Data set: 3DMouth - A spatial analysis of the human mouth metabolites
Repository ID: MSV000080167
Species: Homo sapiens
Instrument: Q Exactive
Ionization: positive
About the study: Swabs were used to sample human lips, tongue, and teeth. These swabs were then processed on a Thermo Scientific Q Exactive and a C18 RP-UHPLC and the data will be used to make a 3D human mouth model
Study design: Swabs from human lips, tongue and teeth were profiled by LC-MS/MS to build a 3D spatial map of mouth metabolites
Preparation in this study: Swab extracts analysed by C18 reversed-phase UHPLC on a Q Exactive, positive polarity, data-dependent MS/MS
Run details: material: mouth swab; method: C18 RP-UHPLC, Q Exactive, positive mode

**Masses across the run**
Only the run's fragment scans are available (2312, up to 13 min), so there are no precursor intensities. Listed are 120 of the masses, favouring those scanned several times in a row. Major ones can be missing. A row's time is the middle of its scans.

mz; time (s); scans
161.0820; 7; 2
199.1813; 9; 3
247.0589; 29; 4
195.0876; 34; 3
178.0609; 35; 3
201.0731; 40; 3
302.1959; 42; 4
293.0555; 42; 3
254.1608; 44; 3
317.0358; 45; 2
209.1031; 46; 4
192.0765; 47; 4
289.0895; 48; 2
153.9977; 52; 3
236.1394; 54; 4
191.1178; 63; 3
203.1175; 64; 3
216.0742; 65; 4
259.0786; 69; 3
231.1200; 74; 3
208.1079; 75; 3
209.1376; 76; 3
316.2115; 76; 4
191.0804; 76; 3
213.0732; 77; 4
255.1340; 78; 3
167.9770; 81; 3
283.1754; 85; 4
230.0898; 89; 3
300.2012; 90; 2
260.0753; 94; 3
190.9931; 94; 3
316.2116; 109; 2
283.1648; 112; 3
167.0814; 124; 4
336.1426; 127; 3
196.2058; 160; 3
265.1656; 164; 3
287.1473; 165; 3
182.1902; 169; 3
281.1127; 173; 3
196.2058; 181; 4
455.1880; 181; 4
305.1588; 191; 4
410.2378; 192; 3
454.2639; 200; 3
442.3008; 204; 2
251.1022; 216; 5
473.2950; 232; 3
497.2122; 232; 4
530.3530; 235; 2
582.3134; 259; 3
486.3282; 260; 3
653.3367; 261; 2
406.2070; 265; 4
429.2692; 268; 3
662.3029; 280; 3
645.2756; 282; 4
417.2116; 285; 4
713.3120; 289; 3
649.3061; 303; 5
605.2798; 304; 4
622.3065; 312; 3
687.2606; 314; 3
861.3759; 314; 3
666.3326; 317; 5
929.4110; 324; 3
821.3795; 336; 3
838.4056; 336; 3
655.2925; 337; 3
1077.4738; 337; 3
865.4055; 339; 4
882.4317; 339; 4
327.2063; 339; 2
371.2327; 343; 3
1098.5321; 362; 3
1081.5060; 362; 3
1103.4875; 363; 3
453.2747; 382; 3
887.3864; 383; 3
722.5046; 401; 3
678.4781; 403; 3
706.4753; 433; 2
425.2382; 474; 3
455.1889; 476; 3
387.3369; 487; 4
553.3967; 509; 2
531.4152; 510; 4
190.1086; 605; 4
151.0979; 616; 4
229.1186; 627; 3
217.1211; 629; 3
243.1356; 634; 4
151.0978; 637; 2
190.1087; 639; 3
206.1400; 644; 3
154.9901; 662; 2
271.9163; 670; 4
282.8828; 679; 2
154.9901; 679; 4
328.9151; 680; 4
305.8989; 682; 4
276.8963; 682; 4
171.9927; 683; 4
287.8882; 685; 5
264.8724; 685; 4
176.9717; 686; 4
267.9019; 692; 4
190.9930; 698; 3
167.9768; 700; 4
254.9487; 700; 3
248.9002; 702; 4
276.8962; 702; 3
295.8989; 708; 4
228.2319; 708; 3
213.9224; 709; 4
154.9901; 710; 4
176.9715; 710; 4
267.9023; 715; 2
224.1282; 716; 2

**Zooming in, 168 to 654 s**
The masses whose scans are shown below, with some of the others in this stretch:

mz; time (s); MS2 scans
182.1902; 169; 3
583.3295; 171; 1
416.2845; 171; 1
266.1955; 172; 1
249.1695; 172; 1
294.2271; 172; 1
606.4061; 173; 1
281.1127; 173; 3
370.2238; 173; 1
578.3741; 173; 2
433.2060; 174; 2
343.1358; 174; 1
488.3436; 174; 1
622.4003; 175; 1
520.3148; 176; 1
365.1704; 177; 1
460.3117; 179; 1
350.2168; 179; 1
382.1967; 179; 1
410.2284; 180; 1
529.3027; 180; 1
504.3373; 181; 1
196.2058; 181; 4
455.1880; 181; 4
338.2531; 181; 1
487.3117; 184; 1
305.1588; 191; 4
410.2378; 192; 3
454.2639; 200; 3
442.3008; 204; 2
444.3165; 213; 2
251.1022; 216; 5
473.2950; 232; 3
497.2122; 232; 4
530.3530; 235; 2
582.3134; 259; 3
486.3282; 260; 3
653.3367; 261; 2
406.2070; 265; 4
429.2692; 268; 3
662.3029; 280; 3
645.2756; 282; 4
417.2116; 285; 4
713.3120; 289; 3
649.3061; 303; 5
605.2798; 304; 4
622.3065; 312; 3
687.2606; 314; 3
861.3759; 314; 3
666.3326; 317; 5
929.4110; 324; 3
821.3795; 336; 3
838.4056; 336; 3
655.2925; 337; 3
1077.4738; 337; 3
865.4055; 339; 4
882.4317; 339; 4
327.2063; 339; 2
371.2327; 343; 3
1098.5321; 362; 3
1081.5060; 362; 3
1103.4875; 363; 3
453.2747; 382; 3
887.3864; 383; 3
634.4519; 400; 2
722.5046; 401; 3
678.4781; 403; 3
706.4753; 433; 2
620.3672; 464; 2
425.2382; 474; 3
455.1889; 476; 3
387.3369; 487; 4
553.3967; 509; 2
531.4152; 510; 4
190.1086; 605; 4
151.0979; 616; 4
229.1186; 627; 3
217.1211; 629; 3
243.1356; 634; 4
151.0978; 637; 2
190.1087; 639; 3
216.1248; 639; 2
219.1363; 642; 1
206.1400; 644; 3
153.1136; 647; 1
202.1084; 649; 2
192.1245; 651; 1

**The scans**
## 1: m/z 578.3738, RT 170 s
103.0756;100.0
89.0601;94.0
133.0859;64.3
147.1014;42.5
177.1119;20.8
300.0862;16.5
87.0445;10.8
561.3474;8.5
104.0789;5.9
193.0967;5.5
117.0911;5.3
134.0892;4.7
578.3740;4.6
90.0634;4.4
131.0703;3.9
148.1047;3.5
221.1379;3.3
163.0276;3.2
[M+NH4]+ of C25H52O13, probably COCCOCCOCCOCCOCCOCCOCCOCCOCCOCCOCCOCCO. Class: Organooxygen compounds.
Candidates for C25H52O13 [M+NH4]+, with the chance of each:
  COCCOCCOCCOCCOCCOCCOCCOCCOCCOCCOCCOCCO 0.70
  none of these 0.30
Assigned peaks:
  578.3740 precursor
  561.3474 C25H53O13+
  177.1119 C8H17O4+
  147.1014 C7H15O3+ from *CCOCCOCCOC
  117.0911 C6H13O2+
  103.0756 C5H11O2+ from *CCOCCOC
  89.0601 C4H9O2+
  87.0445 C4H7O2+

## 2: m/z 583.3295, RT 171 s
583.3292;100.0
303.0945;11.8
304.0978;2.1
Comes out with scan 1, and together they fit one molecule, C25H52O13, as [M+NH4]+ there and [M+Na]+ here. Tentatively COCCOCCOCCOCCOCCOCCOCCOCCOCCOCCOCCOCCO (C25H52O13, [M+Na]+). Class: Organooxygen compounds. This ion alone may not settle the call.
Assigned peaks:
  583.3292 precursor
  303.0945 C9H19O11+

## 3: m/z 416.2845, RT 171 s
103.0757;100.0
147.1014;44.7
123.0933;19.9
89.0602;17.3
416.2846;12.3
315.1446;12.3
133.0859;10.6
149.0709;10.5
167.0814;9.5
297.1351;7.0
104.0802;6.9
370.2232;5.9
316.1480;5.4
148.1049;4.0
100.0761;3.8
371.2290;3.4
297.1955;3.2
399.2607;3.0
[M+NH4]+ of C18H38O9; a weak lead is COCCOCCOCCOCCOCCOCCOCCOCCOC or something close to it.
Candidates for C18H38O9 [M+NH4]+, with the chance of each:
  COCCOCCOCCOCCOCCOCCOCCOCCOC 0.36
  none of these 0.64
Assigned peaks:
  416.2846 precursor
  147.1014 C7H15O3+
  103.0757 C5H11O2+
  89.0602 C4H9O2+

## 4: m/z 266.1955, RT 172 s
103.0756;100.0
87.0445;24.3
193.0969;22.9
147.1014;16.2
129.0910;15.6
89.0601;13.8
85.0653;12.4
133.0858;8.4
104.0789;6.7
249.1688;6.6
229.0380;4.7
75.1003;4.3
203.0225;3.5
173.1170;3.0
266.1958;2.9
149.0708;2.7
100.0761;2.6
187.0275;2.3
Tentative composition C12H28NO5+.
Candidates for C12H24O5 [M+NH4]+, with the chance of each:
  3-[2-[2-[2-(2-methoxyethoxy)ethoxy]ethoxy]ethoxy]prop-1-ene, C=CCOCCOCCOCCOCCOC 0.28
  none of these 0.72
Assigned peaks:
  266.1958 precursor
  249.1688 C12H25O5+
  147.1014 C7H15O3+
  129.0910 C7H13O2+
  103.0756 C5H11O2+
  89.0601 C4H9O2+
  87.0445 C4H7O2+
  85.0653 C5H9O+

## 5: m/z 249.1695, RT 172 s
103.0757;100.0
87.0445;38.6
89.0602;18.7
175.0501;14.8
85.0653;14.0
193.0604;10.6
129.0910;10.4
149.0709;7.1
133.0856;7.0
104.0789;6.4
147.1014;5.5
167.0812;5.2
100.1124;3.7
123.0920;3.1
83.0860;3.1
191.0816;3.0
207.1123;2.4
Ion C12H25O5+, likely [M+H]+ of C12H24O5; structure open.
Assigned peaks:
  147.1014 C7H15O3+
  129.0910 C7H13O2+
  103.0757 C5H11O2+
  89.0602 C4H9O2+
  87.0445 C4H7O2+
  85.0653 C5H9O+

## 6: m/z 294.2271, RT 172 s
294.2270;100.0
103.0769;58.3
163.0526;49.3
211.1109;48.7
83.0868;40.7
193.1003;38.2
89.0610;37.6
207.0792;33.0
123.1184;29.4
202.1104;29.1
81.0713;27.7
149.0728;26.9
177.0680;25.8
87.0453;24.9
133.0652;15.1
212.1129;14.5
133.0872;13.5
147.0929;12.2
Tentative composition C14H32NO5+. A better scan would help confirm this.

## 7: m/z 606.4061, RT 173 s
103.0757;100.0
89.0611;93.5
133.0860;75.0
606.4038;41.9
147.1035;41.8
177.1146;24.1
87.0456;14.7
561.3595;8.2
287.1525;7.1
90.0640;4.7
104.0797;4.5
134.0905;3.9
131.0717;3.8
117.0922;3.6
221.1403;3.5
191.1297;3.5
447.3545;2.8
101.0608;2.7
Tentative composition C27H60NO13+. Class: Organooxygen compounds.
Assigned peaks:
  606.4038 precursor
  103.0757 C5H11O2+
  89.0611 C4H9O2+
  87.0456 C4H7O2+

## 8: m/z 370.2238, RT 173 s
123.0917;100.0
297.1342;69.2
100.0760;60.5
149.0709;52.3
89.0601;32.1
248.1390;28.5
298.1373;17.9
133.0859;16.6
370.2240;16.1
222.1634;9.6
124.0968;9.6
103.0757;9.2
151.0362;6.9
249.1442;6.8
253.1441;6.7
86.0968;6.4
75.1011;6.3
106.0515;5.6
Ion C20H28N5O2+, likely [M+H]+ of C20H27N5O2; structure open.
Assigned peaks:
  370.2240 precursor
  297.1342 C16H17N4O2+
  253.1441 C15H17N4+
  248.1390 C13H18N3O2+
  149.0709 C8H9N2O+
  123.0917 C7H11N2+
  103.0757 C5H11O2+
  100.0760 C5H10NO+
  86.0968 C5H12N+

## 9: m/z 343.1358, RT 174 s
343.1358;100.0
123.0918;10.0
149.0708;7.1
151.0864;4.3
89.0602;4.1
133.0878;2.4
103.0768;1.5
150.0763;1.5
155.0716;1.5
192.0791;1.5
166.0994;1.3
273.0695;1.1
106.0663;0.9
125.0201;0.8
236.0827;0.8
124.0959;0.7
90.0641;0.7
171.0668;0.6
Fragments with one fitting formula: 123.0918 C7H11N2+, 106.0663 C7H8N+, 103.0768 C5H11O2+, 89.0602 C4H9O2+. Possible markers: 89.0602 (polyethylene glycol unit).

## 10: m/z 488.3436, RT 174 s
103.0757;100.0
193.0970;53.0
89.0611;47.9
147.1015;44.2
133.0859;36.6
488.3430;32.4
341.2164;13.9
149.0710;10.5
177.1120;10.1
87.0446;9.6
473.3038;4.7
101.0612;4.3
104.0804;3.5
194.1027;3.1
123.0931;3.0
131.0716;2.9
Ion C22H50NO10+, likely [M+NH4]+ of C22H46O10; structure open. Class: Organooxygen compounds. A better scan would help confirm this.
Candidates for C22H46O10 [M+NH4]+, with the chance of each:
  CCCOCCOCCOCCOCCOCCOCCOCCOCCOCCOC 0.44
  COCCOCCOCCOCCOCCOCCOCCOCCOCCOC(C)C 0.12
  none of these 0.44
Assigned peaks:
  488.3430 precursor
  341.2164 C15H33O8+
  177.1120 C8H17O4+
  147.1015 C7H15O3+
  103.0757 C5H11O2+
  101.0612 C5H9O2+
  89.0611 C4H9O2+
  87.0446 C4H7O2+

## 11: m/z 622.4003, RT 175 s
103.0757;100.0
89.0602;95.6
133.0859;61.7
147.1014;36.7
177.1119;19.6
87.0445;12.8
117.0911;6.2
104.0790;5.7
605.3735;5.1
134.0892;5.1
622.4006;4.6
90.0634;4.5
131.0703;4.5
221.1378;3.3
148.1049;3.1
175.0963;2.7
Tentatively COCCOCCOCCOCCOCCOCCOCCOCCOCCOCCOCCOCCOCCO (C27H56O14, [M+NH4]+). Class: Organooxygen compounds.
Candidates for C27H56O14 [M+NH4]+, with the chance of each:
  COCCOCCOCCOCCOCCOCCOCCOCCOCCOCCOCCOCCOCCO 0.65
  none of these 0.35
Assigned peaks:
  622.4006 precursor
  605.3735 C27H57O14+
  177.1119 C8H17O4+
  147.1014 C7H15O3+
  131.0703 C6H11O3+
  117.0911 C6H13O2+
  103.0757 C5H11O2+
  89.0602 C4H9O2+
  87.0445 C4H7O2+

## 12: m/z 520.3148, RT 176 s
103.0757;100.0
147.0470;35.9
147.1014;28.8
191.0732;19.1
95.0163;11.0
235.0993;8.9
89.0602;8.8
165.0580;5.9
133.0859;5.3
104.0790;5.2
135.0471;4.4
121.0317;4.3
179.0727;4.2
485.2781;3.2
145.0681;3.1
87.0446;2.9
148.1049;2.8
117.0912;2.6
Tentative composition C22H50NO10S+.
Assigned peaks:
  235.0993 C10H19O4S+
  191.0732 C8H15O3S+
  179.0727 C7H15O3S+
  165.0580 C6H13O3S+
  147.1014 C7H15O3+
  147.0470 C6H11O2S+
  135.0471 C5H11O2S+
  121.0317 C4H9O2S+
  103.0757 C5H11O2+
  95.0163 C2H7O2S+
  89.0602 C4H9O2+

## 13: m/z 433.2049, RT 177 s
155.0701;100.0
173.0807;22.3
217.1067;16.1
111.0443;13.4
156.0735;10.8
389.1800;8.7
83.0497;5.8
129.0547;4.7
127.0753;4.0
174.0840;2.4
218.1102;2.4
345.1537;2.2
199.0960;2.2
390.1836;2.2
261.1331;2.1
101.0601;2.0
Tentatively 1,4,7,14,17,20-hexaoxacyclohexacosane-8,13,21,26-tetrone, O=C1CCCCC(=O)OCCOCCOC(=O)CCCCC(=O)OCCOCCO1 (C20H32O10, [M+H]+). Class: Carboxylic acids and derivatives.
Candidates for C20H32O10 [M+H]+, with the chance of each:
  1,4,7,14,17,20-hexaoxacyclohexacosane-8,13,21,26-tetrone, O=C1CCCCC(=O)OCCOCCOC(=O)CCCCC(=O)OCCOCCO1 0.67
  none of these 0.33
Assigned peaks:
  389.1800 C18H29O9+
  217.1067 C10H17O5+
  173.0807 C8H13O4+
  129.0547 C6H9O3+
  111.0443 C6H7O2+
  83.0497 C5H7O+

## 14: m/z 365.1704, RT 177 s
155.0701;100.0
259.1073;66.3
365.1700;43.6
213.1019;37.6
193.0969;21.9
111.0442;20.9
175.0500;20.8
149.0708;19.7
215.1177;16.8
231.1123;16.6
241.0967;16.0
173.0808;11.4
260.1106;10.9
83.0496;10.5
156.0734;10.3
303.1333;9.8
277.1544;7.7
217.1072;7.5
Ion C18H25N2O6+, likely [M+H]+ of C18H24N2O6; structure open.
Assigned peaks:
  365.1700 precursor
  303.1333 C16H19N2O4+
  277.1544 C15H21N2O3+
  259.1073 C14H15N2O3+
  231.1123 C13H15N2O2+
  217.1072 C10H17O5+
  215.1177 C13H15N2O+
  213.1019 C13H13N2O+
  193.0969 C10H13N2O2+
  175.0500 C9H7N2O2+
  173.0808 C8H13O4+
  149.0708 C8H9N2O+
  111.0442 C6H7O2+
  83.0496 C5H7O+

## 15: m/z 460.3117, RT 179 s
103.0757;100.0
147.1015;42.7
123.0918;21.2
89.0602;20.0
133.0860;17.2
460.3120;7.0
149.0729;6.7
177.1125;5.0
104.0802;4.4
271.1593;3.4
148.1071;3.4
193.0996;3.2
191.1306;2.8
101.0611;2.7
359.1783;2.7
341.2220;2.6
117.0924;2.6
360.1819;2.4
Tentatively COCCOCCOCCOCCOCCOCCOCCOCCOCCOC (C20H42O10, [M+NH4]+). Class: Organooxygen compounds.
Candidates for C20H42O10 [M+NH4]+, with the chance of each:
  COCCOCCOCCOCCOCCOCCOCCOCCOCCOC 0.66
  none of these 0.34
Assigned peaks:
  460.3120 precursor
  177.1125 C8H17O4+
  147.1015 C7H15O3+
  103.0757 C5H11O2+
  89.0602 C4H9O2+

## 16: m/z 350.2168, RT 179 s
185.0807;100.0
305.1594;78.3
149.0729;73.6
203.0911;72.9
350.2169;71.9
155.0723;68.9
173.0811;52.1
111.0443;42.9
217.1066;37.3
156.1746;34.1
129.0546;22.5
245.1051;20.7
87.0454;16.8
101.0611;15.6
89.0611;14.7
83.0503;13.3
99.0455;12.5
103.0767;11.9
Precursor loses C2H7N to 305.1594. Fragments with one fitting formula: 156.1746 C10H22N+, 103.0767 C5H11O2+, 101.0611 C5H9O2+, 99.0455 C5H7O2+, 89.0611 C4H9O2+, 87.0454 C4H7O2+, 83.0503 C5H7O+.

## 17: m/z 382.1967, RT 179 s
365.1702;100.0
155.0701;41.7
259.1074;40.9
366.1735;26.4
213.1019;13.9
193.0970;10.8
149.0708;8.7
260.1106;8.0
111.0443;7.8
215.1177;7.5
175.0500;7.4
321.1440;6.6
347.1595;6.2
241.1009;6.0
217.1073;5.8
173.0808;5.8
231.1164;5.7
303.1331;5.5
Appears at about the same time as scan 14, and the two masses fit one molecule, C18H24N2O6, as [M+H]+ there and [M+NH4]+ here. That would make the ion C18H28N3O6+.
Assigned peaks:
  365.1702 C18H25N2O6+
  347.1595 C18H23N2O5+
  321.1440 C16H21N2O5+
  303.1331 C16H19N2O4+
  217.1073 C10H17O5+
  215.1177 C13H15N2O+
  193.0970 C10H13N2O2+
  175.0500 C9H7N2O2+
  173.0808 C8H13O4+
  149.0708 C8H9N2O+
  111.0443 C6H7O2+

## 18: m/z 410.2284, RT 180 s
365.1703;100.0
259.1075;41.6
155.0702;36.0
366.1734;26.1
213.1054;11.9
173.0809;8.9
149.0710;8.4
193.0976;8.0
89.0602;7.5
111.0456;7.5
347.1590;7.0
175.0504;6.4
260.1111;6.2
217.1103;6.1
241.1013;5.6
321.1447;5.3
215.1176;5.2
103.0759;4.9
Tentative composition C20H32N3O6+.
Assigned peaks:
  365.1703 C18H25N2O6+
  347.1590 C18H23N2O5+
  321.1447 C16H21N2O5+
  215.1176 C13H15N2O+
  193.0976 C10H13N2O2+
  175.0504 C9H7N2O2+
  173.0809 C8H13O4+
  149.0710 C8H9N2O+
  111.0456 C6H7O2+
  103.0759 C5H11O2+
  89.0602 C4H9O2+

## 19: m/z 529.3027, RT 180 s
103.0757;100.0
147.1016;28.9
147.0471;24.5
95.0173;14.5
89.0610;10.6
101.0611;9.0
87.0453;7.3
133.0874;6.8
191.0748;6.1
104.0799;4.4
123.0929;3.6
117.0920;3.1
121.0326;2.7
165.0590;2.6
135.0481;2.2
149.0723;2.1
Tentative composition C28H41N4O6+. This spectrum alone may not be enough to confirm it.
Assigned peaks:
  147.1016 C7H15O3+
  103.0757 C5H11O2+
  101.0611 C5H9O2+
  87.0453 C4H7O2+

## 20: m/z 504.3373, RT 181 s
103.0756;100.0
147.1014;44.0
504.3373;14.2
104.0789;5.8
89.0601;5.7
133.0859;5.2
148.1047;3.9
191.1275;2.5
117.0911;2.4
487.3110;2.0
Tentatively COCCOCCOCCOCCOCCOCCOCCOCCOCCOCCOC (C22H46O11, [M+NH4]+). Class: Organooxygen compounds.
Candidates for C22H46O11 [M+NH4]+, with the chance of each:
  COCCOCCOCCOCCOCCOCCOCCOCCOCCOCCOC 0.61
  none of these 0.39
Assigned peaks:
  504.3373 precursor
  147.1014 C7H15O3+
  103.0756 C5H11O2+
  89.0601 C4H9O2+

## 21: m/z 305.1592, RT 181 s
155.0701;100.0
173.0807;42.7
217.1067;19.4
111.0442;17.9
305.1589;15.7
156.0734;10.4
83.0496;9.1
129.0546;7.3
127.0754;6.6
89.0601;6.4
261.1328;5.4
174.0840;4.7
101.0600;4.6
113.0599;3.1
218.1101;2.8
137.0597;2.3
Ion C14H25O7+, likely [M+H]+ of C14H24O7; structure open.
Candidates, with the chance of each:
  1,4,7,10,13-pentaoxacyclononadecane-14,19-dione, O=C1CCCCC(=O)OCCOCCOCCOCCO1 as [M+H]+ 0.37
  bis[2-(2-hydroxyethoxy)ethyl] hexanedioate, O=C(CCCCC(=O)OCCOCCO)OCCOCCO as [M+H-H2O]+ 0.08
  none of these 0.55
Assigned peaks:
  305.1589 precursor
  261.1328 C12H21O6+
  217.1067 C10H17O5+
  173.0807 C8H13O4+
  129.0546 C6H9O3+
  127.0754 C7H11O2+
  111.0442 C6H7O2+
  101.0600 C5H9O2+
  89.0601 C4H9O2+
  83.0496 C5H7O+

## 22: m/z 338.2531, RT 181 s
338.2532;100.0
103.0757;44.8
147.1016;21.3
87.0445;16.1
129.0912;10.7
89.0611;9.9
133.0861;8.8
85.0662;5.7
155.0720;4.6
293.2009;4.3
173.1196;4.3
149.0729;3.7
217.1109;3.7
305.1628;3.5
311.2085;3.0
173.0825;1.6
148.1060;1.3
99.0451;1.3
Tentative composition C16H36NO6+.
Candidates for C16H32O6 [M+NH4]+, with the chance of each:
  C=CCOCCOCCOCCOCCOCCOC(C)C 0.13
  C=CCOCCOCCOCCOCCOCCOCCC (in silico) 0.09
  none of these 0.78
Assigned peaks:
  338.2532 precursor
  147.1016 C7H15O3+
  129.0912 C7H13O2+
  103.0757 C5H11O2+
  89.0611 C4H9O2+
  87.0445 C4H7O2+
  85.0662 C5H9O+

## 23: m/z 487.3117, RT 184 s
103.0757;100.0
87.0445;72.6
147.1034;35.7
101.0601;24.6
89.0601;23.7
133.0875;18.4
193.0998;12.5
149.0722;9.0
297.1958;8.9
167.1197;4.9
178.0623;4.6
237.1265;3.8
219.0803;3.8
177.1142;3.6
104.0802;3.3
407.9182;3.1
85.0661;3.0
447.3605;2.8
Comes out with scan 20, and the two masses fit one molecule, C22H46O11, as [M+NH4]+ there and [M+H]+ here. Tentatively COCCOCCOCCOCCOCCOCCOCCOCCOCCOCCOC (C22H46O11, [M+H]+). Class: Organooxygen compounds.
Candidates for C22H46O11 [M+H]+, with the chance of each:
  COCCOCCOCCOCCOCCOCCOCCOCCOCCOCCOC 0.56
  COCCOCCOCCOCCOCC(CO)COCCOCCOCCOCCOC 0.03
  none of these 0.41
Assigned peaks:
  103.0757 C5H11O2+
  101.0601 C5H9O2+
  89.0601 C4H9O2+
  87.0445 C4H7O2+

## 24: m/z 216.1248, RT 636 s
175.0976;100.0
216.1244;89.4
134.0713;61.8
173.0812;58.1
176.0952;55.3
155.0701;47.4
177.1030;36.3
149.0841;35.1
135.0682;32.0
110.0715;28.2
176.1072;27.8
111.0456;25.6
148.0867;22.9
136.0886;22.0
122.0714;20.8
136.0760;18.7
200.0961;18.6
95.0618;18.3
Composition C11H14N5+; not identified further. This ion alone may not settle the call.
Assigned peaks:
  216.1244 precursor
  175.0976 C9H11N4+
  173.0812 C9H9N4+
  148.0867 C8H10N3+
  135.0682 C6H7N4+
  134.0713 C7H8N3+
  122.0714 C6H8N3+
  110.0715 C5H8N3+
  95.0618 C5H7N2+

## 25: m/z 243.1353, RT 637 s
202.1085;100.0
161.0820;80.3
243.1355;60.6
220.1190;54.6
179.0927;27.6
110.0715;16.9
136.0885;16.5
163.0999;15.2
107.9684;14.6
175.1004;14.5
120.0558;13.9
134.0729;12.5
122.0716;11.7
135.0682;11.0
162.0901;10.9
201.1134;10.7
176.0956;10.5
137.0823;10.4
Composition C12H15N6+; not identified further. This ion alone may not settle the call.
Assigned peaks:
  243.1355 precursor
  202.1085 C10H12N5+
  201.1134 C11H13N4+
  161.0820 C8H9N4+
  137.0823 C6H9N4+
  136.0885 C7H10N3+
  135.0682 C6H7N4+
  134.0729 C7H8N3+
  122.0716 C6H8N3+
  120.0558 C6H6N3+
  110.0715 C5H8N3+

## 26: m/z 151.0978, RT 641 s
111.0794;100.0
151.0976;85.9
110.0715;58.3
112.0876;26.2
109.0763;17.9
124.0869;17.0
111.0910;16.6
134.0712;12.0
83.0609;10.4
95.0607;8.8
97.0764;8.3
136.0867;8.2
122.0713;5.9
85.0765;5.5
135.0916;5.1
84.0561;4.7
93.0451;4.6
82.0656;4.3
Composition C7H11N4+; not identified further.
Assigned peaks:
  151.0976 precursor
  134.0712 C7H8N3+
  124.0869 C6H10N3+
  122.0713 C6H8N3+
  112.0876 C5H10N3+
  111.0910 C6H11N2+
  110.0715 C5H8N3+
  109.0763 C6H9N2+
  97.0764 C5H9N2+
  95.0607 C5H7N2+
  93.0451 C5H5N2+
  85.0765 C4H9N2+
  84.0561 C3H6N3+
  83.0609 C4H7N2+
  82.0656 C5H8N+

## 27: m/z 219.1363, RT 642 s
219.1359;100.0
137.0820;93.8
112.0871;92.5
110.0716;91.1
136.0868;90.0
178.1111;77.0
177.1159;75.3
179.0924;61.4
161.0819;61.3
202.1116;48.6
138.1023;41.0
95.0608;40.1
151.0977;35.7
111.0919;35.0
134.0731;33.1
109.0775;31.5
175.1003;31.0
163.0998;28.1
Composition C10H15N6+; not identified further.
Assigned peaks:
  219.1359 precursor
  161.0819 C8H9N4+
  151.0977 C7H11N4+
  138.1023 C7H12N3+
  137.0820 C6H9N4+
  136.0868 C7H10N3+
  112.0871 C5H10N3+
  111.0919 C6H11N2+
  110.0716 C5H8N3+
  109.0775 C6H9N2+
  95.0608 C5H7N2+

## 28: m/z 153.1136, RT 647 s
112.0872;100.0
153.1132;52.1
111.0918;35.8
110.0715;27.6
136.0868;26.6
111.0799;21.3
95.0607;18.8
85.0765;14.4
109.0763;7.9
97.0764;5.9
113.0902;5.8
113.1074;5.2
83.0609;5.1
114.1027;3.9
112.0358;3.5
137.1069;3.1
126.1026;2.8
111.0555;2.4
Composition C7H13N4+; not identified further.
Assigned peaks:
  153.1132 precursor
  136.0868 C7H10N3+
  113.1074 C6H13N2+
  112.0872 C5H10N3+
  111.0918 C6H11N2+
  110.0715 C5H8N3+
  109.0763 C6H9N2+
  97.0764 C5H9N2+
  95.0607 C5H7N2+
  85.0765 C4H9N2+
  83.0609 C4H7N2+

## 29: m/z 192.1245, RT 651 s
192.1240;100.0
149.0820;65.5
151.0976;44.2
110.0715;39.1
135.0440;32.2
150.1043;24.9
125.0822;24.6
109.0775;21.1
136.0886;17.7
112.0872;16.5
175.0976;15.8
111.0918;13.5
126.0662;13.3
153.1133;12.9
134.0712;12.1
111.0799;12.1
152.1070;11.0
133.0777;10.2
Composition C9H14N5+; not identified further.
Assigned peaks:
  192.1240 precursor
  175.0976 C9H11N4+
  153.1133 C7H13N4+
  151.0976 C7H11N4+
  149.0820 C7H9N4+
  136.0886 C7H10N3+
  134.0712 C7H8N3+
  125.0822 C5H9N4+
  112.0872 C5H10N3+
  111.0918 C6H11N2+
  110.0715 C5H8N3+
  109.0775 C6H9N2+

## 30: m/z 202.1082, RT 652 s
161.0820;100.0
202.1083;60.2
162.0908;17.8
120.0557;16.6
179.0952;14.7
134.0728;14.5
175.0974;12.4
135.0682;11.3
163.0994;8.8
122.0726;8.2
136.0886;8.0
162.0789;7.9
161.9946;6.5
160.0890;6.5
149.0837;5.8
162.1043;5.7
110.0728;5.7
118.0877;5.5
Composition C10H12N5+; not identified further.
Assigned peaks:
  202.1083 precursor
  175.0974 C9H11N4+
  163.0994 C8H11N4+
  162.1043 C9H12N3+
  162.0789 C7H8N5+
  161.0820 C8H9N4+
  149.0837 C7H9N4+
  136.0886 C7H10N3+
  135.0682 C6H7N4+
  134.0728 C7H8N3+
  122.0726 C6H8N3+
  120.0557 C6H6N3+
  110.0728 C5H8N3+

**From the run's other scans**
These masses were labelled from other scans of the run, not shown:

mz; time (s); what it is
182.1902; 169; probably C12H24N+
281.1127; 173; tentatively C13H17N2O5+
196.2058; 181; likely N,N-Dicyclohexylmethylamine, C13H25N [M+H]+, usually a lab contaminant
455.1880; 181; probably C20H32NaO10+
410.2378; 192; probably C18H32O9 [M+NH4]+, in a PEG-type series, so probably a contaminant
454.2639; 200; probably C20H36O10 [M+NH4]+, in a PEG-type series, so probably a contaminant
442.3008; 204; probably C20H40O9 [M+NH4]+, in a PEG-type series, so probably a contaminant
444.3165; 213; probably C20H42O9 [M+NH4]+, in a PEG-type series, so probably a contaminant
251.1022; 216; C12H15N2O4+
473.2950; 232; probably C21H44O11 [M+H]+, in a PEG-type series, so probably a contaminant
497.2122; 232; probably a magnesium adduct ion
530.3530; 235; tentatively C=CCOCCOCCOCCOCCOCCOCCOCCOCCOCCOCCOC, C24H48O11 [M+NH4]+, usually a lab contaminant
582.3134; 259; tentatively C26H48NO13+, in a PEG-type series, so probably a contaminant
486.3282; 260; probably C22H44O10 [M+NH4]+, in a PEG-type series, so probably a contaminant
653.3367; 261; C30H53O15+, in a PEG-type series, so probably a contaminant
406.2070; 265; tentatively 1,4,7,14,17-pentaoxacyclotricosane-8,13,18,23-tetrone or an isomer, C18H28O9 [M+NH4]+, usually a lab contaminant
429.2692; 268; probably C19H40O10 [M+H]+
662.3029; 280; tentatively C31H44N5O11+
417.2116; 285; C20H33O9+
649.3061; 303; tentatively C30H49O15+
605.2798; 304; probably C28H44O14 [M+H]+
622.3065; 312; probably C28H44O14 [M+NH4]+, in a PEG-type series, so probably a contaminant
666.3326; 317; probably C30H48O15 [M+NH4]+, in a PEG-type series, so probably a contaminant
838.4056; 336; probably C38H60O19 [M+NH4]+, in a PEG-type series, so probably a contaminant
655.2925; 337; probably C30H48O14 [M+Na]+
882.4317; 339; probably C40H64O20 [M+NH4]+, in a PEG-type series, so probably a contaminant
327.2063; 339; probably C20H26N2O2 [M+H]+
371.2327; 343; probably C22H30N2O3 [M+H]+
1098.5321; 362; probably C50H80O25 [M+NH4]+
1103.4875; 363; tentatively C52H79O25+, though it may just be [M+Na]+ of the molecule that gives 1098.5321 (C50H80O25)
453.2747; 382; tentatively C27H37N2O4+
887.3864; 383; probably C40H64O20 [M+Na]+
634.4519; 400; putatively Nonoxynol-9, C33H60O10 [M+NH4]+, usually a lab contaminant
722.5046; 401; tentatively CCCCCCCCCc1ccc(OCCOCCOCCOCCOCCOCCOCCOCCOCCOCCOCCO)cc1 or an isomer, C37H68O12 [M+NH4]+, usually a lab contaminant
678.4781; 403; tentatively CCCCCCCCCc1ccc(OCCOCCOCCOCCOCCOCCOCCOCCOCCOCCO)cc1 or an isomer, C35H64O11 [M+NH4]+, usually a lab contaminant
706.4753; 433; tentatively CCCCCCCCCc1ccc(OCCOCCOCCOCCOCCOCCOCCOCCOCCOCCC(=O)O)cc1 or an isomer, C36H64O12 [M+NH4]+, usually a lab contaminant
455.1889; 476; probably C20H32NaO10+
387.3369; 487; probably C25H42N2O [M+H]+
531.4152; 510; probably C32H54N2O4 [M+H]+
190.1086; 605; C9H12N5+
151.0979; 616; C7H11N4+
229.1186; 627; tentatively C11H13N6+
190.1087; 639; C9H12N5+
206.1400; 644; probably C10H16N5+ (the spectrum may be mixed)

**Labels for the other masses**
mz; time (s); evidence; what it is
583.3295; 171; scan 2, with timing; probably [M+Na]+ of the molecule that gives 578.3741 (likely COCCOCCOCCOCCOCCOCCOCCOCCOCCOCCOCCOCCO), usually a lab contaminant
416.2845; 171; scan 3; tentatively COCCOCCOCCOCCOCCOCCOCCOCCOC or an isomer, C18H38O9 [M+NH4]+, usually a lab contaminant
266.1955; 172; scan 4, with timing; probably [M+NH4]+ of the molecule that gives 249.1695 (C12H24O5)
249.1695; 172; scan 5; probably C12H24O5 [M+H]+
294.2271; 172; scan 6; tentatively C14H32NO5+, in a PEG-type series, so probably a contaminant
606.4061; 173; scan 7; tentatively C27H60NO13+
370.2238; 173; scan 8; probably C20H27N5O2 [M+H]+
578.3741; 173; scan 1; likely COCCOCCOCCOCCOCCOCCOCCOCCOCCOCCOCCOCCO, C25H52O13 [M+NH4]+, usually a lab contaminant
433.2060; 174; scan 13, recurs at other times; tentatively 1,4,7,14,17,20-hexaoxacyclohexacosane-8,13,21,26-tetrone, C20H32O10 [M+H]+, usually a lab contaminant (perhaps background, or a peak's tail)
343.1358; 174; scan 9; unknown
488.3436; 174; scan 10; probably C22H46O10 [M+NH4]+
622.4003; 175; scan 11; tentatively COCCOCCOCCOCCOCCOCCOCCOCCOCCOCCOCCOCCOCCO, C27H56O14 [M+NH4]+, usually a lab contaminant
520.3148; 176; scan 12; tentatively C22H50NO10S+
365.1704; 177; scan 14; probably C18H24N2O6 [M+H]+
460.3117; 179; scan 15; tentatively COCCOCCOCCOCCOCCOCCOCCOCCOCCOC, C20H42O10 [M+NH4]+, usually a lab contaminant
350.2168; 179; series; likely an ethoxylated polymer, in a series with steps of C2H4O
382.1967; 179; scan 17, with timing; probably [M+NH4]+ of the molecule that gives 365.1704 (C18H24N2O6)
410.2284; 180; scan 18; tentatively C20H32N3O6+
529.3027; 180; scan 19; tentatively C28H41N4O6+
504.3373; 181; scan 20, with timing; probably [M+NH4]+ of the molecule that gives 487.3117 (tentatively COCCOCCOCCOCCOCCOCCOCCOCCOCCOCCOC), usually a lab contaminant
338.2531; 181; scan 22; tentatively C16H36NO6+, in a PEG-type series, so probably a contaminant
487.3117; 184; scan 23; tentatively COCCOCCOCCOCCOCCOCCOCCOCCOCCOCCOC, C22H46O11 [M+H]+, usually a lab contaminant
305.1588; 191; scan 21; probably C14H24O7 [M+H]+, in a PEG-type series, so probably a contaminant
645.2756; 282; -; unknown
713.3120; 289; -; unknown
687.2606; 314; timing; probably [M+K]+ of the molecule that gives 666.3326 (C30H48O15), in a PEG-type series, so probably a contaminant
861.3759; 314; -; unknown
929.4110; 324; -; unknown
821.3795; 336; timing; probably [M+H]+ of the molecule that gives 838.4056 (C38H60O19), in a PEG-type series, so probably a contaminant
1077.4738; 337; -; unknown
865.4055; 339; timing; probably [M+H]+ of the molecule that gives 882.4317 (C40H64O20), in a PEG-type series, so probably a contaminant
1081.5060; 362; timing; probably [M+H]+ of the molecule that gives 1098.5321 (C50H80O25)
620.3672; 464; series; likely an ethoxylated polymer, in a series with steps of C2H4O
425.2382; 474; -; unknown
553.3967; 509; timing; probably [M+Na]+ of the molecule that gives 531.4152 (C32H54N2O4)
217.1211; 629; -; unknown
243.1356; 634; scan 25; probably C12H15N6+
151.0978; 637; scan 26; C7H11N4+
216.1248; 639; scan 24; probably C11H14N5+
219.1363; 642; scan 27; C10H15N6+
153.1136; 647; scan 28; C7H13N4+
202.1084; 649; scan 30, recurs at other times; C10H12N5+ (perhaps background, or a peak's tail)
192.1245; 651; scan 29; C9H14N5+

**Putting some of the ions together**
- At 172 s, 2 masses probably come from one molecule, C12H24O5: 249.1695 [M+H]+ and 266.1955 [M+NH4]+.
- At 173 s, 2 masses probably come from one molecule, likely COCCOCCOCCOCCOCCOCCOCCOCCOCCOCCOCCOCCO (C25H52O13), usually a lab contaminant: 578.3741 [M+NH4]+ and 583.3295 [M+Na]+.
- At 177 s, 2 masses probably come from one molecule, C18H24N2O6: 365.1704 [M+H]+ and 382.1967 [M+NH4]+.
- At 184 s, 2 masses probably come from one molecule, tentatively COCCOCCOCCOCCOCCOCCOCCOCCOCCOCCOC (C22H46O11), usually a lab contaminant: 487.3117 [M+H]+ and 504.3373 [M+NH4]+.
- At 317 s, 2 masses probably come from one molecule, C30H48O15, in a PEG-type series, so probably a contaminant: 666.3326 [M+NH4]+ and 687.2606 [M+K]+.
- At 336 s, 2 masses probably come from one molecule, C38H60O19, in a PEG-type series, so probably a contaminant: 838.4056 [M+NH4]+ and 821.3795 [M+H]+.
- At 339 s, 2 masses probably come from one molecule, C40H64O20, in a PEG-type series, so probably a contaminant: 882.4317 [M+NH4]+ and 865.4055 [M+H]+.
- At 362 s, 2 masses probably come from one molecule, C50H80O25: 1098.5321 [M+NH4]+ and 1081.5060 [M+H]+.
- At 510 s, 2 masses probably come from one molecule, C32H54N2O4: 531.4152 [M+H]+ and 553.3967 [M+Na]+.